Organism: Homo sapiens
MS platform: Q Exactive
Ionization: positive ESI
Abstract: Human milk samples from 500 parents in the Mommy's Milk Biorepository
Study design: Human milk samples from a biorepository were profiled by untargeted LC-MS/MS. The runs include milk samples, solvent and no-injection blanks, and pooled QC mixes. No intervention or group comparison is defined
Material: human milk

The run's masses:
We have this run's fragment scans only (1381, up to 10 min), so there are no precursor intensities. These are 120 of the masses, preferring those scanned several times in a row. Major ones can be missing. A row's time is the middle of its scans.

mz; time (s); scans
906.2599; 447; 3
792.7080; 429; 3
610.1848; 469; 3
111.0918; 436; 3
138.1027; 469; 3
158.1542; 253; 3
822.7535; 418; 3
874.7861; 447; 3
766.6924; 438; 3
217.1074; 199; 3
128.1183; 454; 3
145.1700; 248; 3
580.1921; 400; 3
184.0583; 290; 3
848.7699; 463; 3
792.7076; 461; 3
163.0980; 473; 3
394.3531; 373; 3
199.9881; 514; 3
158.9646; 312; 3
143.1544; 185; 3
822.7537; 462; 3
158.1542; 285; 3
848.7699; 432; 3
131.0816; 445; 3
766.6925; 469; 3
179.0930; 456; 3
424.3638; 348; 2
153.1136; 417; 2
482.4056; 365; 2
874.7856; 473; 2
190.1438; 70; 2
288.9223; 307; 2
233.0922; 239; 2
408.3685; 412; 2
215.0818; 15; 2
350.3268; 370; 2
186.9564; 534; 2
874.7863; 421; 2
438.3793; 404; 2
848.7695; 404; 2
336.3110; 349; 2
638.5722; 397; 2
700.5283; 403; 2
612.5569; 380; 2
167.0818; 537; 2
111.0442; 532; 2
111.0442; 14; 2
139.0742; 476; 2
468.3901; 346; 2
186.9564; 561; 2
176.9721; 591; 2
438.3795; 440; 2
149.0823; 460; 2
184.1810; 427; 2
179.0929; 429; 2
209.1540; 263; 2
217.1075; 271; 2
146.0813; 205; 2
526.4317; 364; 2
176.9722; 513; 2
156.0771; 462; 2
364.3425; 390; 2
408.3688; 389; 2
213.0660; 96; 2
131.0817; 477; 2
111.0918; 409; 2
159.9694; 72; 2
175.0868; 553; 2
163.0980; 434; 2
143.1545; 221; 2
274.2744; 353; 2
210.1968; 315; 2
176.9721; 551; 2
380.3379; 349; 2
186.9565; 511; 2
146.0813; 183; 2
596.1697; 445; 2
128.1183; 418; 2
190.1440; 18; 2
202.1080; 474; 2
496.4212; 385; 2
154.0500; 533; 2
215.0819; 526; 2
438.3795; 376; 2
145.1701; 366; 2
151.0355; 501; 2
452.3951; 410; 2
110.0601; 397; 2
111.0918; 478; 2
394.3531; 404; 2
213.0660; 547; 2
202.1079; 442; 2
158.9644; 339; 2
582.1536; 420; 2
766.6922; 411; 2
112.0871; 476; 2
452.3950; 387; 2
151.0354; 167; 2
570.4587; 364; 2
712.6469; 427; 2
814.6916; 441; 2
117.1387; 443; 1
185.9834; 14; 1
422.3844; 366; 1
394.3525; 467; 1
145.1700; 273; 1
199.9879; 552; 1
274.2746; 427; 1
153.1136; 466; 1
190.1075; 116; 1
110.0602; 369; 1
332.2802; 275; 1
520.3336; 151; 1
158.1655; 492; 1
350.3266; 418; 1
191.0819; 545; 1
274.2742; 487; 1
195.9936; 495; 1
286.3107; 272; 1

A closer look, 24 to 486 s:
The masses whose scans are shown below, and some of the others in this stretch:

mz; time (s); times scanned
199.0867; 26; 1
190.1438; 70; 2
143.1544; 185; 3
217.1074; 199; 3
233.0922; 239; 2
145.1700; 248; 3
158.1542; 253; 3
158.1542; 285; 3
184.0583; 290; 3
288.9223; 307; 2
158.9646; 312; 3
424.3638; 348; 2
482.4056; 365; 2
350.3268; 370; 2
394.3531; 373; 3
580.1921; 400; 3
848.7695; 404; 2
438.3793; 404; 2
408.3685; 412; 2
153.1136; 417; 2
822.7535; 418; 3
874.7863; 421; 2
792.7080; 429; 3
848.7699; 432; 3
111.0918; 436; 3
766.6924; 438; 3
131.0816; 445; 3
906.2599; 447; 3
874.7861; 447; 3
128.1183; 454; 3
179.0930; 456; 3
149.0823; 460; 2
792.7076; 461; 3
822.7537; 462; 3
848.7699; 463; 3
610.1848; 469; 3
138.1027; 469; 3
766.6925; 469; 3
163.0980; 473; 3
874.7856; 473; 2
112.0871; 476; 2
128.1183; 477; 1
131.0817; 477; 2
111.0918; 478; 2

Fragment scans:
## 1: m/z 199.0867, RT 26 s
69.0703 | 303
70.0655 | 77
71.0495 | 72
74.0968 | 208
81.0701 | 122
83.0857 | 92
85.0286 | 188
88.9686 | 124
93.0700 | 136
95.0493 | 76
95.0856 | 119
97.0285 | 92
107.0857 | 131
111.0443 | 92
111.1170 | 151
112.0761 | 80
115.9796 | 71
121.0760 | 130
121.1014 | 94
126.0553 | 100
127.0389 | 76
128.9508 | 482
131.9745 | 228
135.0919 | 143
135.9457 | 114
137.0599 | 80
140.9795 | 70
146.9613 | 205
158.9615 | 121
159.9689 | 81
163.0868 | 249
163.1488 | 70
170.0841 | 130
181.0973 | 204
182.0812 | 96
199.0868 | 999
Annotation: Ion formula probably C12H11N2O+. This scan alone may not settle the call.

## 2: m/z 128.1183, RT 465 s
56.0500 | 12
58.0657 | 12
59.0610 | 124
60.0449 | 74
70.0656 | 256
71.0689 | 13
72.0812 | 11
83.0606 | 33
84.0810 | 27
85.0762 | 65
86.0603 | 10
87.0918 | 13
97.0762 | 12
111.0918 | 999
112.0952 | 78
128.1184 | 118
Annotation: The ion is C6H14N3+.
Assigned peaks:
  128.1184 = C6H14N3+ (precursor)
  111.0918 = C6H11N2+ (NH3 lost)
  85.0762 = C4H9N2+ (C2H5N lost)
  70.0656 = C4H8N+ (C2H6N2 lost)
  59.0610 = C2H7N2+ (C4H7N lost)
Chance of each structure for C6H13N3 [M+H]+:
  2-(2-methyl-4,5-dihydroimidazol-1-yl)ethanamine, CC1=NCCN1CCN (0.10)
  something else (0.90)

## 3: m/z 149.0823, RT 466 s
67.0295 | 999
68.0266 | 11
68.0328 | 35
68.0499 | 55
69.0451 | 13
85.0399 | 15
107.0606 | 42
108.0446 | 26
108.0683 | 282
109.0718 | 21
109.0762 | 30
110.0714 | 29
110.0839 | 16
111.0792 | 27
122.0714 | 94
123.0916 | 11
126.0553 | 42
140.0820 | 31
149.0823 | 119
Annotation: The ion is C7H9N4+.
Assigned peaks:
  149.0823 = C7H9N4+ (precursor)
  122.0714 = C6H8N3+ (HCN lost)
  108.0683 = C6H8N2+•
  107.0606 = C6H7N2+ (CH2N2 lost)
  68.0499 = C4H6N+ (C3H3N3 lost)
  67.0295 = C3H3N2+ (C4H6N2 lost)

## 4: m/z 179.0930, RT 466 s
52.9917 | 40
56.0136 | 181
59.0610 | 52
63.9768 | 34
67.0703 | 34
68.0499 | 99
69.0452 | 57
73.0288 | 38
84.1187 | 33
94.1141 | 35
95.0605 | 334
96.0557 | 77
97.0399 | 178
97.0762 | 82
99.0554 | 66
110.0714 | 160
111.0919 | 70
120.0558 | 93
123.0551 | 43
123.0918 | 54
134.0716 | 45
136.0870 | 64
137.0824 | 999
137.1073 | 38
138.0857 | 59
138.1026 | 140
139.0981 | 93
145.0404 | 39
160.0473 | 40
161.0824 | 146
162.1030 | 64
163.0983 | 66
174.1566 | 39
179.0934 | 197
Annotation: The ion is C8H11N4O+.
Assigned peaks:
  179.0934 = C8H11N4O+ (precursor)
  161.0824 = C8H9N4+ (H2O lost)
  137.0824 = C6H9N4+ (C2H2O lost)
  136.0870 = C7H10N3+ (HNCO lost)
  134.0716 = C7H8N3+ (CH3NO lost)
  123.0918 = C7H11N2+ (CN2O lost)
  123.0551 = C6H7N2O+ (C2H4N2 lost)
  120.0558 = C6H6N3+ (C2H5NO lost)
  111.0919 = C6H11N2+ (C2N2O lost)
  110.0714 = C5H8N3+ (C3H3NO lost)
  99.0554 = C4H7N2O+ (C4H4N2 lost)
  97.0762 = C5H9N2+ (C3H2N2O lost)
  97.0399 = C4H5N2O+ (C4H6N2 lost)
  96.0557 = C4H6N3+ (C4H5NO lost)
  95.0605 = C5H7N2+ (C3H4N2O lost)
  69.0452 = C3H5N2+ (C5H6N2O lost)
  68.0499 = C4H6N+ (C4H5N3O lost)
  59.0610 = C2H7N2+ (C6H4N2O lost)
  56.0136 = C2H2NO+ (C6H9N3 lost)

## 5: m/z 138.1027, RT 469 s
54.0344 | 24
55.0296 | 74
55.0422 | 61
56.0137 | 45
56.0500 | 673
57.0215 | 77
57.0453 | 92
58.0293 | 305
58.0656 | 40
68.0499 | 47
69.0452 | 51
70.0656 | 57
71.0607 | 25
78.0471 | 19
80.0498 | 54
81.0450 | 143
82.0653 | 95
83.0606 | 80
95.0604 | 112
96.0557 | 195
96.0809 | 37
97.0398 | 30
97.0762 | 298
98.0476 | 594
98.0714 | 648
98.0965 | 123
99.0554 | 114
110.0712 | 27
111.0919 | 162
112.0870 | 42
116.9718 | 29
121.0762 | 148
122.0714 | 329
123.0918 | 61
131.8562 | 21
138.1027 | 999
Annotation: The ion is C7H12N3+.
Assigned peaks:
  138.1027 = C7H12N3+ (precursor)
  122.0714 = C6H8N3+ (CH4 lost)
  121.0762 = C7H9N2+ (NH3 lost)
  112.0870 = C5H10N3+ (C2H2 lost)
  111.0919 = C6H11N2+ (HCN lost)
  110.0712 = C5H8N3+ (C2H4 lost)
  98.0965 = C6H12N+ (CN2 lost)
  98.0714 = C4H8N3+ (C3H4 lost)
  97.0762 = C5H9N2+ (C2H3N lost)
  96.0809 = C6H10N+ (CH2N2 lost)
  96.0557 = C4H6N3+ (C3H6 lost)
  95.0604 = C5H7N2+ (C2H5N lost)
  83.0606 = C4H7N2+ (C3H5N lost)
  82.0653 = C5H8N+ (C2H4N2 lost)
  81.0450 = C4H5N2+ (C3H7N lost)
  80.0498 = C5H6N+ (C2H6N2 lost)
  70.0656 = C4H8N+ (C3H4N2 lost)
  69.0452 = C3H5N2+ (C4H7N lost)
  68.0499 = C4H6N+ (C3H6N2 lost)
  58.0656 = C3H8N+ (C4H4N2 lost)
  57.0453 = C2H5N2+ (C5H7N lost)
  56.0500 = C3H6N+ (C4H6N2 lost)
  55.0296 = C2H3N2+ (C5H9N lost)

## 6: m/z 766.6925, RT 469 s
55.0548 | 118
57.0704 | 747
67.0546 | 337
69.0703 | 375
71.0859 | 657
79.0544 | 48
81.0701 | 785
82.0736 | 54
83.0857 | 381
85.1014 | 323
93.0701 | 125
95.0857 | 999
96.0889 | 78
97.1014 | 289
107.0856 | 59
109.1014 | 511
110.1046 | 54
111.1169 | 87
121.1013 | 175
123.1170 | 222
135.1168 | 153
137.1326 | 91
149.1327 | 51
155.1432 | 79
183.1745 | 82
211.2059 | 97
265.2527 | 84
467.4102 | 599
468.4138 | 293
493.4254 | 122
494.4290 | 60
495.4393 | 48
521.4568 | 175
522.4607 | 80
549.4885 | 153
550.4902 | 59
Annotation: triacylglycerol; TG 44:1; C47H88O6; [M+NH4]+.
Assigned peaks:
  549.4885 = C35H65O4+
  521.4568 = C33H61O4+
  493.4254 = C31H57O4+
  467.4102 = C29H55O4+
  265.2527 = C18H33O+
  211.2059 = C14H27O+
  183.1745 = C12H23O+
  155.1432 = C10H19O+
  149.1327 = C11H17+
  137.1326 = C10H17+
  135.1168 = C10H15+
  123.1170 = C9H15+
  121.1013 = C9H13+
  111.1169 = C8H15+
  109.1014 = C8H13+
  107.0856 = C8H11+
  97.1014 = C7H13+
  95.0857 = C7H11+
  93.0701 = C7H9+
  85.1014 = C6H13+
  83.0857 = C6H11+
  81.0701 = C6H9+
  79.0544 = C6H7+
  71.0859 = C5H11+
  69.0703 = C5H9+
  67.0546 = C5H7+
  57.0704 = C4H9+
  55.0548 = C4H7+

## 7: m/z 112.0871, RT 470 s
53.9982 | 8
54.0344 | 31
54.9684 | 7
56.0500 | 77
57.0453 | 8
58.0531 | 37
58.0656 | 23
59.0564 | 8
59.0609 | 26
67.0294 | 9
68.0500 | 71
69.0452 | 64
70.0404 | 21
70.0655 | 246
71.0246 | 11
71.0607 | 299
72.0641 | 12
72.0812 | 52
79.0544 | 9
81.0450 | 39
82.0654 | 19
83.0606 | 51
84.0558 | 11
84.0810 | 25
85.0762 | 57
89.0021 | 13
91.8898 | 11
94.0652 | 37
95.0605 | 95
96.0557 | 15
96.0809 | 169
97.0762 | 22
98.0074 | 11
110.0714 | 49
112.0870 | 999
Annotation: The ion is C5H10N3+.
Assigned peaks:
  112.0870 = C5H10N3+ (precursor)
  96.0557 = C4H6N3+ (CH4 lost)
  95.0605 = C5H7N2+ (NH3 lost)
  85.0762 = C4H9N2+ (HCN lost)
  83.0606 = C4H7N2+ (CH3N lost)
  81.0450 = C4H5N2+ (CH5N lost)
  72.0812 = C4H10N+ (CN2 lost)
  71.0607 = C3H7N2+ (C2H3N lost)
  70.0655 = C4H8N+ (CH2N2 lost)
  69.0452 = C3H5N2+ (C2H5N lost)
  68.0500 = C4H6N+ (CH4N2 lost)
  59.0609 = C2H7N2+ (C3H3N lost)
  58.0656 = C3H8N+ (C2H2N2 lost)
  56.0500 = C3H6N+ (C2H4N2 lost)
  54.0344 = C3H4N+ (C2H6N2 lost)

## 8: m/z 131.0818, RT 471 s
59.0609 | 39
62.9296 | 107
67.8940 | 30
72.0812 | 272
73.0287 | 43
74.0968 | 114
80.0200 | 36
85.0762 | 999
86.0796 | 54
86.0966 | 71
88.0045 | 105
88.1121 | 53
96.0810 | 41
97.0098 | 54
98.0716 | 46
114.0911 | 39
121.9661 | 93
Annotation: C5H11N2O2+; most likely C5H10N2O2 as [M+H]+. No structure assigned. Likely class: Carboxylic acids and derivatives.
Assigned peaks:
  85.0762 = C4H9N2+ (CH2O2 lost)
  73.0287 = C3H5O2+ (C2H6N2 lost)
  72.0812 = C4H10N+ (CHNO2 lost)
Chance of each structure for C5H10N2O2 [M+H]+:
  5-methylpyrazolidine-3-carboxylic acid, CC1CC(C(=O)O)NN1 (0.40)
  O=C(O)C1CCCNN1 (0.12)
  2-(ethyldiazenyl)propanoic acid, CCN=NC(C)C(=O)O (0.08)
  piperazine-2-carboxylic acid, O=C(O)C1CNCCN1 (0.06)
  1-amino-l-proline, NN1CCCC1C(=O)O (0.05)
  something else (0.29)

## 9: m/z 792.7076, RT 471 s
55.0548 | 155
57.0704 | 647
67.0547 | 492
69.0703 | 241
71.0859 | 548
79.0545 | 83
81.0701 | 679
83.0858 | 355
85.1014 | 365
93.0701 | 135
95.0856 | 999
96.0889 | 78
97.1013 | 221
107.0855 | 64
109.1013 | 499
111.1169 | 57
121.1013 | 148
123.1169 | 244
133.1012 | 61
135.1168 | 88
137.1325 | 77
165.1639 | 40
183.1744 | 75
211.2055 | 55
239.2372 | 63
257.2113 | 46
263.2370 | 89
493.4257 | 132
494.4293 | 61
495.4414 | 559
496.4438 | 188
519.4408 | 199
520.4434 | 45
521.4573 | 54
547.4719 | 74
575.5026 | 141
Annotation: Lipid: TG 46:2 (C49H90O6, [M+NH4]+).
Assigned peaks:
  575.5026 = C37H67O4+
  547.4719 = C35H63O4+
  521.4573 = C33H61O4+
  519.4408 = C33H59O4+
  495.4414 = C31H59O4+
  493.4257 = C31H57O4+
  263.2370 = C18H31O+
  257.2113 = C15H29O3+
  239.2372 = C16H31O+
  211.2055 = C14H27O+
  183.1744 = C12H23O+
  165.1639 = C12H21+
  137.1325 = C10H17+
  135.1168 = C10H15+
  133.1012 = C10H13+
  123.1169 = C9H15+
  121.1013 = C9H13+
  111.1169 = C8H15+
  109.1013 = C8H13+
  107.0855 = C8H11+
  97.1013 = C7H13+
  95.0856 = C7H11+
  93.0701 = C7H9+
  85.1014 = C6H13+
  83.0858 = C6H11+
  81.0701 = C6H9+
  79.0545 = C6H7+
  71.0859 = C5H11+
  69.0703 = C5H9+
  67.0547 = C5H7+
  57.0704 = C4H9+
  55.0548 = C4H7+

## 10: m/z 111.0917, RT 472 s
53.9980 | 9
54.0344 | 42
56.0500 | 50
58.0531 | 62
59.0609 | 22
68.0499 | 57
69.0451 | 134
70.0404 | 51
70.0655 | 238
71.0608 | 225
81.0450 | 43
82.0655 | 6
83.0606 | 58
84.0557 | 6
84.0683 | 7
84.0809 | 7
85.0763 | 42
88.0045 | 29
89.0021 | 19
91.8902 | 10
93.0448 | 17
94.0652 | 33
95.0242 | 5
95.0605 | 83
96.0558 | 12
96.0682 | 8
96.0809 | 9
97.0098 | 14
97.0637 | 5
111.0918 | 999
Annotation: The ion is C6H11N2+.
Assigned peaks:
  111.0918 = C6H11N2+ (precursor)
  95.0605 = C5H7N2+ (CH4 lost)
  94.0652 = C6H8N+ (NH3 lost)
  85.0763 = C4H9N2+ (C2H2 lost)
  83.0606 = C4H7N2+ (C2H4 lost)
  81.0450 = C4H5N2+ (C2H6 lost)
  71.0608 = C3H7N2+ (C3H4 lost)
  70.0655 = C4H8N+ (C2H3N lost)
  69.0451 = C3H5N2+ (C3H6 lost)
  68.0499 = C4H6N+ (C2H5N lost)
  59.0609 = C2H7N2+ (C4H4 lost)
  56.0500 = C3H6N+ (C3H5N lost)
  54.0344 = C3H4N+ (C3H7N lost)

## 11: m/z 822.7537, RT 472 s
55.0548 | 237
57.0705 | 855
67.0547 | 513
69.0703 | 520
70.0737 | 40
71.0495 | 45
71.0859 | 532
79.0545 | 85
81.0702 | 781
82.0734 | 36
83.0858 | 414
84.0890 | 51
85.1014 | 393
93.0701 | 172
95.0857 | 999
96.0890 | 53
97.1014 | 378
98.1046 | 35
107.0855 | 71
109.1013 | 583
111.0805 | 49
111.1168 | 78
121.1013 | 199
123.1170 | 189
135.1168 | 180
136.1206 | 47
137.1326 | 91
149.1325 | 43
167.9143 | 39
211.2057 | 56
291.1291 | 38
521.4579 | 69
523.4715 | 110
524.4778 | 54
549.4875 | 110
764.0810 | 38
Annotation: Ion formula probably C51H100NO6+.
Assigned peaks:
  549.4875 = C35H65O4+
  523.4715 = C33H63O4+
  521.4579 = C33H61O4+
  211.2057 = C14H27O+
  149.1325 = C11H17+
  137.1326 = C10H17+
  135.1168 = C10H15+
  123.1170 = C9H15+
  121.1013 = C9H13+
  111.1168 = C8H15+
  111.0805 = C7H11O+
  109.1013 = C8H13+
  107.0855 = C8H11+
  97.1014 = C7H13+
  95.0857 = C7H11+
  93.0701 = C7H9+
  85.1014 = C6H13+
  83.0858 = C6H11+
  81.0702 = C6H9+
  79.0545 = C6H7+
  71.0859 = C5H11+
  71.0495 = C4H7O+
  69.0703 = C5H9+
  67.0547 = C5H7+
  57.0705 = C4H9+
  55.0548 = C4H7+

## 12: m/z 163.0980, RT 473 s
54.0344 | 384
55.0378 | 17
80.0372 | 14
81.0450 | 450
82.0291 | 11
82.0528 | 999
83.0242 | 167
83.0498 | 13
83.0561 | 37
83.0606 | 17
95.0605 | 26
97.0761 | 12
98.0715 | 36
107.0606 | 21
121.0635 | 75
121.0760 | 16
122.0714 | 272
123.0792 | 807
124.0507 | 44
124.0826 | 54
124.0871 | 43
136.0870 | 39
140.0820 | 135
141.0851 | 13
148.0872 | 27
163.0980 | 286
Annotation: The ion is C8H11N4+.
Assigned peaks:
  163.0980 = C8H11N4+ (precursor)
  124.0871 = C6H10N3+ (C2HN lost)
  123.0792 = C6H9N3+•
  122.0714 = C6H8N3+ (C2H3N lost)
  81.0450 = C4H5N2+ (C4H6N2 lost)
  54.0344 = C3H4N+ (C5H7N3 lost)

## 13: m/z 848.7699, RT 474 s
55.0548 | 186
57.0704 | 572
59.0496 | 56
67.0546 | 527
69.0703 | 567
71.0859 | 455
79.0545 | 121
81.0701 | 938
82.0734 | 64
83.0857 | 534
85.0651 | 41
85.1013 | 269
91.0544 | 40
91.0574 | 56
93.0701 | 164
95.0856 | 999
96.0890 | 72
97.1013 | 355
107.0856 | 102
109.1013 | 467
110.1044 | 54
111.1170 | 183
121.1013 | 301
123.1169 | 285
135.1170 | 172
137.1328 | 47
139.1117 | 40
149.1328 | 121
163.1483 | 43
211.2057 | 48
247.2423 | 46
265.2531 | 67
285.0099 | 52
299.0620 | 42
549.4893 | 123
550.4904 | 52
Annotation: Ion formula probably C53H102NO6+.
Assigned peaks:
  549.4893 = C35H65O4+
  265.2531 = C18H33O+
  247.2423 = C18H31+
  211.2057 = C14H27O+
  163.1483 = C12H19+
  149.1328 = C11H17+
  139.1117 = C9H15O+
  137.1328 = C10H17+
  135.1170 = C10H15+
  123.1169 = C9H15+
  121.1013 = C9H13+
  111.1170 = C8H15+
  109.1013 = C8H13+
  107.0856 = C8H11+
  97.1013 = C7H13+
  95.0856 = C7H11+
  93.0701 = C7H9+
  91.0544 = C7H7+
  85.1013 = C6H13+
  85.0651 = C5H9O+
  83.0857 = C6H11+
  81.0701 = C6H9+
  79.0545 = C6H7+
  71.0859 = C5H11+
  69.0703 = C5H9+
  67.0546 = C5H7+
  59.0496 = C3H7O+
  57.0704 = C4H9+
  55.0548 = C4H7+

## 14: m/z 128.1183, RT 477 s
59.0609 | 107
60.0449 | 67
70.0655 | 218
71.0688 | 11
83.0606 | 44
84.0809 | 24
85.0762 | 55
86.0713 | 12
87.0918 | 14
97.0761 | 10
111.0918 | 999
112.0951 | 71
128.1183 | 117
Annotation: The ion is C6H14N3+.
Assigned peaks:
  128.1183 = C6H14N3+ (precursor)
  111.0918 = C6H11N2+ (NH3 lost)
  85.0762 = C4H9N2+ (C2H5N lost)
  83.0606 = C4H7N2+ (C2H7N lost)
  70.0655 = C4H8N+ (C2H6N2 lost)
  59.0609 = C2H7N2+ (C4H7N lost)
Chance of each structure for C6H13N3 [M+H]+:
  2-(2-methyl-4,5-dihydroimidazol-1-yl)ethanamine, CC1=NCCN1CCN (0.10)
  something else (0.90)

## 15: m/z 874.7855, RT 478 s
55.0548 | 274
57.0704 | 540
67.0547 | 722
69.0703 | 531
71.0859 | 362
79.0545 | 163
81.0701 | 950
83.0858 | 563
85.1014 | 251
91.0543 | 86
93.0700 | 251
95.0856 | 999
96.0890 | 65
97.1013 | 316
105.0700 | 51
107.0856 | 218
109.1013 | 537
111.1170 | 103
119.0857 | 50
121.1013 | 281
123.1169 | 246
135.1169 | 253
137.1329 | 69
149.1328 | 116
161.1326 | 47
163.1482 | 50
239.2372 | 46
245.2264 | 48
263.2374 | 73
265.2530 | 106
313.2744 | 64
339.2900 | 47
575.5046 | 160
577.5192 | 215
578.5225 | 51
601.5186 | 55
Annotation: Lipid: TG 52:3 (C55H100O6, [M+NH4]+).
Assigned peaks:
  601.5186 = C39H69O4+
  577.5192 = C37H69O4+
  575.5046 = C37H67O4+
  339.2900 = C21H39O3+
  313.2744 = C19H37O3+
  265.2530 = C18H33O+
  263.2374 = C18H31O+
  245.2264 = C18H29+
  239.2372 = C16H31O+
  163.1482 = C12H19+
  161.1326 = C12H17+
  149.1328 = C11H17+
  137.1329 = C10H17+
  135.1169 = C10H15+
  123.1169 = C9H15+
  121.1013 = C9H13+
  119.0857 = C9H11+
  111.1170 = C8H15+
  109.1013 = C8H13+
  107.0856 = C8H11+
  105.0700 = C8H9+
  97.1013 = C7H13+
  95.0856 = C7H11+
  93.0700 = C7H9+
  91.0543 = C7H7+
  85.1014 = C6H13+
  83.0858 = C6H11+
  81.0701 = C6H9+
  79.0545 = C6H7+
  71.0859 = C5H11+
  69.0703 = C5H9+
  67.0547 = C5H7+
  57.0704 = C4H9+
  55.0548 = C4H7+

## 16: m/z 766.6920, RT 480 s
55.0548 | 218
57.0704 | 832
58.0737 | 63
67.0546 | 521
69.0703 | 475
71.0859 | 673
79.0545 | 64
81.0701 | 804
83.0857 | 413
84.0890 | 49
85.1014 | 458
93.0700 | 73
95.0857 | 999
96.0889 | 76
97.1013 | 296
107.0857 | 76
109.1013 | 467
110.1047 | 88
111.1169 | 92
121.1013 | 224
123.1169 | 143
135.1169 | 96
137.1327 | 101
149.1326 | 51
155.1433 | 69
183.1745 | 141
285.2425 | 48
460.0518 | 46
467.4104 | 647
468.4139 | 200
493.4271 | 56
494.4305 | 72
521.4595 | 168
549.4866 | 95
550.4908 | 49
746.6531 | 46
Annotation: Level 3: TG 44:1 | C47H88O6 | [M+NH4]+. Only the total of carbons and double bonds is known.
Assigned peaks:
  493.4271 = C31H57O4+
  467.4104 = C29H55O4+
  285.2425 = C17H33O3+
  183.1745 = C12H23O+
  155.1433 = C10H19O+
  149.1326 = C11H17+
  137.1327 = C10H17+
  135.1169 = C10H15+
  123.1169 = C9H15+
  121.1013 = C9H13+
  111.1169 = C8H15+
  109.1013 = C8H13+
  107.0857 = C8H11+
  97.1013 = C7H13+
  95.0857 = C7H11+
  93.0700 = C7H9+
  85.1014 = C6H13+
  83.0857 = C6H11+
  81.0701 = C6H9+
  79.0545 = C6H7+
  71.0859 = C5H11+
  69.0703 = C5H9+
  67.0546 = C5H7+
  57.0704 = C4H9+
  55.0548 = C4H7+

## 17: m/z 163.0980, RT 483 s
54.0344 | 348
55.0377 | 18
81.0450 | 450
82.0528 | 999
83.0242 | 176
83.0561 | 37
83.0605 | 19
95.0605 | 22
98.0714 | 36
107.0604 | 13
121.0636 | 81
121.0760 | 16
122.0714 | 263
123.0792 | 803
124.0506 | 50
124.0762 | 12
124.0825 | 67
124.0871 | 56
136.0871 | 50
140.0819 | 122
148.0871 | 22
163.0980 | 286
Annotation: The ion is C8H11N4+.
Assigned peaks:
  163.0980 = C8H11N4+ (precursor)
  136.0871 = C7H10N3+ (HCN lost)
  124.0871 = C6H10N3+ (C2HN lost)
  123.0792 = C6H9N3+•
  122.0714 = C6H8N3+ (C2H3N lost)
  81.0450 = C4H5N2+ (C4H6N2 lost)
  54.0344 = C3H4N+ (C5H7N3 lost)

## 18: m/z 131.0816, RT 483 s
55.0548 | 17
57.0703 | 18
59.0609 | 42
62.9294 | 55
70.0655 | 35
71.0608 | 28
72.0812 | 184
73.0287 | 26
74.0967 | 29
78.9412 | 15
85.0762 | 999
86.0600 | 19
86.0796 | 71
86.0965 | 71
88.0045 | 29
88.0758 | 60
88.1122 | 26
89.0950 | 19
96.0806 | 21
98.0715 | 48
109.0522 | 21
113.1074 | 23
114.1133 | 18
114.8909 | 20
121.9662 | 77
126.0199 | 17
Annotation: C5H11N2O2+; most likely C5H10N2O2 as [M+H]+. No structure assigned. Likely class: Carboxylic acids and derivatives.
Assigned peaks:
  88.0758 = C4H10NO+ (HNCO lost)
  85.0762 = C4H9N2+ (CH2O2 lost)
  72.0812 = C4H10N+ (CHNO2 lost)
  59.0609 = C2H7N2+ (C3H4O2 lost)
Chance of each structure for C5H10N2O2 [M+H]+:
  5-methylpyrazolidine-3-carboxylic acid, CC1CC(C(=O)O)NN1 (0.07)
  O=C(O)C1CCCNN1 (0.06)
  2-(1-aminoethylideneamino)propanoic acid, CC(N)=NC(C)C(=O)O (0.03)
  something else (0.84)

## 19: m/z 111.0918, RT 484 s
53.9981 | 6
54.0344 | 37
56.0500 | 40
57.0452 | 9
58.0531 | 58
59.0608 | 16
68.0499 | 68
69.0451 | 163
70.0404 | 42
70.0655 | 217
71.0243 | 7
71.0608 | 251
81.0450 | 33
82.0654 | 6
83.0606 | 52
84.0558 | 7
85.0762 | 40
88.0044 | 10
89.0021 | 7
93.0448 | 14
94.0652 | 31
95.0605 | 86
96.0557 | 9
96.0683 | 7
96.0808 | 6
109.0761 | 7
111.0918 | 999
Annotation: The ion is C6H11N2+.
Assigned peaks:
  111.0918 = C6H11N2+ (precursor)
  95.0605 = C5H7N2+ (CH4 lost)
  94.0652 = C6H8N+ (NH3 lost)
  85.0762 = C4H9N2+ (C2H2 lost)
  83.0606 = C4H7N2+ (C2H4 lost)
  81.0450 = C4H5N2+ (C2H6 lost)
  71.0608 = C3H7N2+ (C3H4 lost)
  70.0655 = C4H8N+ (C2H3N lost)
  69.0451 = C3H5N2+ (C3H6 lost)
  68.0499 = C4H6N+ (C2H5N lost)
  59.0608 = C2H7N2+ (C4H4 lost)
  56.0500 = C3H6N+ (C3H5N lost)
  54.0344 = C3H4N+ (C3H7N lost)

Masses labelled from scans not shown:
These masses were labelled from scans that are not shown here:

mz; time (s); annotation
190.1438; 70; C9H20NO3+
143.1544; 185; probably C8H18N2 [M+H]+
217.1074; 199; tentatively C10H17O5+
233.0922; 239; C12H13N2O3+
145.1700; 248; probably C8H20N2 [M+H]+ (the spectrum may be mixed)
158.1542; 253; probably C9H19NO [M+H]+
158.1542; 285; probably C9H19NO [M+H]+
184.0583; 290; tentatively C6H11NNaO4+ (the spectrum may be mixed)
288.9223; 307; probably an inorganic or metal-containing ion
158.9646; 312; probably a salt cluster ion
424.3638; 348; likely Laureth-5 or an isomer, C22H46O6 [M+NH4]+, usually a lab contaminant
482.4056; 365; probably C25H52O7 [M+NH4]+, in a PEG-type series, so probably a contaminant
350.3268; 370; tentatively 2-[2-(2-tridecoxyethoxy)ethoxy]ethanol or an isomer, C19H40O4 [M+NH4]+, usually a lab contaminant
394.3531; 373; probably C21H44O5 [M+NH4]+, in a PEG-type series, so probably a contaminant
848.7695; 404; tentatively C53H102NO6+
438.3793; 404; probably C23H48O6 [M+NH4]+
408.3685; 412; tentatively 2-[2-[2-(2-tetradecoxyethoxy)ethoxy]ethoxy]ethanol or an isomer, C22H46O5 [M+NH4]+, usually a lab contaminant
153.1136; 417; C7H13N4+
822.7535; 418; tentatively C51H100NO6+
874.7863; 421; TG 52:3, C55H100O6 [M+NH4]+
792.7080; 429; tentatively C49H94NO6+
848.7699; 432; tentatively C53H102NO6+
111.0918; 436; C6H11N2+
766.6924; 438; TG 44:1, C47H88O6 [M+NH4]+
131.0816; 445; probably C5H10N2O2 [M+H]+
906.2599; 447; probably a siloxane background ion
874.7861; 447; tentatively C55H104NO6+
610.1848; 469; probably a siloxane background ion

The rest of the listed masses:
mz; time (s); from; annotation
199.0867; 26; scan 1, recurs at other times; tentatively C12H11N2O+ (perhaps background, or a peak's tail)
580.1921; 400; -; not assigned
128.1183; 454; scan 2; C6H14N3+
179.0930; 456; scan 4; C8H11N4O+
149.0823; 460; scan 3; C7H9N4+
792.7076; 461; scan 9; TG 46:2, C49H90O6 [M+NH4]+
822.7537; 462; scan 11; tentatively C51H100NO6+
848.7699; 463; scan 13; tentatively C53H102NO6+
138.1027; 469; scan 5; C7H12N3+
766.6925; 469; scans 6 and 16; TG 44:1, C47H88O6 [M+NH4]+
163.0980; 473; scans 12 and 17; C8H11N4+
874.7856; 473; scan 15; TG 52:3, C55H100O6 [M+NH4]+
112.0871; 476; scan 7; C5H10N3+
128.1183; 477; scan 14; C6H14N3+
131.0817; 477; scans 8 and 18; probably C5H10N2O2 [M+H]+
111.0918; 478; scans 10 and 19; C6H11N2+